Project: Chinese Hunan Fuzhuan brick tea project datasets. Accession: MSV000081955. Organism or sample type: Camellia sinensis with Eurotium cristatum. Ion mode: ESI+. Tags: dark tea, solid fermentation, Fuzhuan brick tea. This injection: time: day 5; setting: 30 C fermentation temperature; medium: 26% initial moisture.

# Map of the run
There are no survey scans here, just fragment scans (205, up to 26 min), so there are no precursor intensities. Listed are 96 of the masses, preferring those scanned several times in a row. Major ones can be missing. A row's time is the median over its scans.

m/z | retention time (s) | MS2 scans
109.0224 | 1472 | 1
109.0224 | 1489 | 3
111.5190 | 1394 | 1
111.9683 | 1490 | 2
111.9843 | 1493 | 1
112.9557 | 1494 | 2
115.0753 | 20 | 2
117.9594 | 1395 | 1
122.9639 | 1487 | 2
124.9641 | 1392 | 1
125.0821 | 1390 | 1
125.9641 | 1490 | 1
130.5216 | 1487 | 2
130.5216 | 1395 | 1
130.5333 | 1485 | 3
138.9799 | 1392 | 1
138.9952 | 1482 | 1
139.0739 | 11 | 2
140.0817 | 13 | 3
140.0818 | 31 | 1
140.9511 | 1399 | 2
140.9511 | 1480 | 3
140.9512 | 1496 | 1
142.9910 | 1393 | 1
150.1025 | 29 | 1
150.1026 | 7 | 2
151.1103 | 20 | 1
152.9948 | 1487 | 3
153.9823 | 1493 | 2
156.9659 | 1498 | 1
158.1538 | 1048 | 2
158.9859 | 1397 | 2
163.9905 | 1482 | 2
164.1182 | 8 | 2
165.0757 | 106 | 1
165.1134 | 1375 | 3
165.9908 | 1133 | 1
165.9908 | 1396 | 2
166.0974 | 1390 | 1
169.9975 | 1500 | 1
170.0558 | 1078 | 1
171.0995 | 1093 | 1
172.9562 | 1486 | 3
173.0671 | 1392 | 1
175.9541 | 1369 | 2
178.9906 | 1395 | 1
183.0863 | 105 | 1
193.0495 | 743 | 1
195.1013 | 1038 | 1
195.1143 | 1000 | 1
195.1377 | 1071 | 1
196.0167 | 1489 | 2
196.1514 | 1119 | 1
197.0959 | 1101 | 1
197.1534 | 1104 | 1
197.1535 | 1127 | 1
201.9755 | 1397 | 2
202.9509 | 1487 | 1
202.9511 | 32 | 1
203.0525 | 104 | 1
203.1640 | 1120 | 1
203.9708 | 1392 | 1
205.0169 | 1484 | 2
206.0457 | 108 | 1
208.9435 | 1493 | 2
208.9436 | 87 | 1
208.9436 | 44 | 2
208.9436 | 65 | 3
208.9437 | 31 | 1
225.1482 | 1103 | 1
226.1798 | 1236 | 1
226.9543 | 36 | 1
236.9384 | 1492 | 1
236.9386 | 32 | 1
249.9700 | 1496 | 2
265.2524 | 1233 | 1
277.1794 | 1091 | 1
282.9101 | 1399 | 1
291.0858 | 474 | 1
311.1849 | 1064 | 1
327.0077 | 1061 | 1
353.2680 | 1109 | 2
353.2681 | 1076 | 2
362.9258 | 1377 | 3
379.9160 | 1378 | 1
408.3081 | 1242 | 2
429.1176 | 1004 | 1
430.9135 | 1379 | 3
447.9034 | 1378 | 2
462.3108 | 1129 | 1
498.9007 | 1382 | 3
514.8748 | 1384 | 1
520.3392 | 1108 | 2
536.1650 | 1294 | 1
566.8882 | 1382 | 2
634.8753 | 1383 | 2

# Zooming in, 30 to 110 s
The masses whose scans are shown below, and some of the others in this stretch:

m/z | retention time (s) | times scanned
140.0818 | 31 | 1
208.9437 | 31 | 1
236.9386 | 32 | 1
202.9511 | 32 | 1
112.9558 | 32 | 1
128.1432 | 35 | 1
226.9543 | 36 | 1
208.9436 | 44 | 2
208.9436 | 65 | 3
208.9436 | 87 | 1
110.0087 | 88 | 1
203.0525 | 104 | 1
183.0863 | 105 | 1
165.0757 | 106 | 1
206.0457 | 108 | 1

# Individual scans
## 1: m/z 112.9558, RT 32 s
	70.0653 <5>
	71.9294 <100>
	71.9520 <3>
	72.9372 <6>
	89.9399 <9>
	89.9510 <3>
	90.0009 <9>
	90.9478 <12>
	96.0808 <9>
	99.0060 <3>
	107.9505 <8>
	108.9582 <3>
Likely inorganic or metal-containing ion. Confidence 0.80.

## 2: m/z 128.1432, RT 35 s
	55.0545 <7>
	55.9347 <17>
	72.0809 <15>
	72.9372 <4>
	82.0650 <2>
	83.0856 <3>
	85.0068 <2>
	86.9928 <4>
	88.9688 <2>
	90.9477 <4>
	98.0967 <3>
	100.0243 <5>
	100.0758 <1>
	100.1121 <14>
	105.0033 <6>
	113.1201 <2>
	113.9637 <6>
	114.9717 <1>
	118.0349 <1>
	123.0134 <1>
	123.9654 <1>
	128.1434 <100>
Composition C8H18N+; not identified further.

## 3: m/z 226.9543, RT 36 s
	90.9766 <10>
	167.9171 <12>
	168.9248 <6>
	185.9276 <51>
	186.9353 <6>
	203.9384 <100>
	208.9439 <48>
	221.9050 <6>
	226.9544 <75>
Likely salt cluster ion. Confidence 0.80.

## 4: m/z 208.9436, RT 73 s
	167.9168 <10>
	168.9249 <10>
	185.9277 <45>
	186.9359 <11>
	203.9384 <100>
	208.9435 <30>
Likely inorganic or metal-containing ion. Confidence 0.80.

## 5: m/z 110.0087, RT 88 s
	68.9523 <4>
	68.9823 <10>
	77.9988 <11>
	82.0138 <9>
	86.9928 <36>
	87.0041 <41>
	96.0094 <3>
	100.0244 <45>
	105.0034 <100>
Probably not a sample metabolite as such: magnesium adduct ion, MgC3H4NO2+. Confidence 0.67.

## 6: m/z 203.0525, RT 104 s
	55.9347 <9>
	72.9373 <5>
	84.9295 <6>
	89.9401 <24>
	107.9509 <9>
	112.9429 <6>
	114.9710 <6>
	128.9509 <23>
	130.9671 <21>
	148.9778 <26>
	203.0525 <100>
Likely inorganic or metal-containing ion. Confidence 0.80.

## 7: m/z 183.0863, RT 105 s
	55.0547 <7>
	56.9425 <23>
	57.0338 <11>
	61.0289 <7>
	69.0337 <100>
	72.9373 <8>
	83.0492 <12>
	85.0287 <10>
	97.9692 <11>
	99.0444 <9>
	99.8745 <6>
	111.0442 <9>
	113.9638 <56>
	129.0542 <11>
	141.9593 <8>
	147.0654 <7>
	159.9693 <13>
[M+H]+ of C6H14O6; probably Mannitol, OCC(O)C(O)C(O)C(O)CO or a near isomer. Confidence 0.85.
Fragment ions: m/z 147.0654 C6H11O4+ (loss of 2 H2O); m/z 129.0542 C6H9O3+ (loss of 3 H2O); m/z 111.0442 C6H7O2+; m/z 99.0444 C5H7O2+; m/z 85.0287 C4H5O2+; m/z 83.0492 C5H7O+; m/z 69.0337 C4H5O+; m/z 61.0289 C2H5O2+ (loss of C4H10O4); m/z 57.0338 C3H5O+; m/z 55.0547 C4H7+

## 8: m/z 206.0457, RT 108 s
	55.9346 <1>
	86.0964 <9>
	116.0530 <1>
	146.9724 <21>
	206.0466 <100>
Likely choline sulfate, C[N+](C)(C)CCOS(=O)(=O)[O-] (C5H13NO4S, [M+Na]+). Confidence 0.80.
Ranked candidates for C5H13NO4S [M+Na]+: choline sulfate, C[N+](C)(C)CCOS(=O)(=O)[O-] 80%; something else 20%
Fragment ions: m/z 206.0466 C5H13NNaO4S+ precursor; m/z 146.9724 C2H4NaO4S+ (loss of C3H9N); m/z 86.0964 C5H12N+ (loss of HNaO4S)

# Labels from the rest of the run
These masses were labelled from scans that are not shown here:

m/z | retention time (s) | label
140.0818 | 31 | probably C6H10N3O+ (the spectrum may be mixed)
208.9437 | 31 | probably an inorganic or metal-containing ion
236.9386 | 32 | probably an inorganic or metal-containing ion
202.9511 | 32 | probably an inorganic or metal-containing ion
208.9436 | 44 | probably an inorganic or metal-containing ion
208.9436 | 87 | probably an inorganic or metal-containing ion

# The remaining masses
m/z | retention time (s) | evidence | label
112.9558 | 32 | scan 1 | probably an inorganic or metal-containing ion
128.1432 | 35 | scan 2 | probably C8H18N+
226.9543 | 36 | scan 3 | probably a salt cluster ion
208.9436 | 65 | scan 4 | probably an inorganic or metal-containing ion
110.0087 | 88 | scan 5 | probably a magnesium adduct ion
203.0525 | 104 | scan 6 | probably an inorganic or metal-containing ion
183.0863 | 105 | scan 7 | likely Mannitol or an isomer, C6H14O6 [M+H]+
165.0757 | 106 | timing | probably [M+H-H2O]+ of the molecule that gives 183.0863 (likely Mannitol or an isomer)
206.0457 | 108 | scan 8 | likely choline sulfate, C5H13NO4S [M+Na]+

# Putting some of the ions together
- At 105 s, 2 masses probably come from one molecule, likely Mannitol or an isomer (C6H14O6): 183.0863 [M+H]+ and 165.0757 [M+H-H2O]+.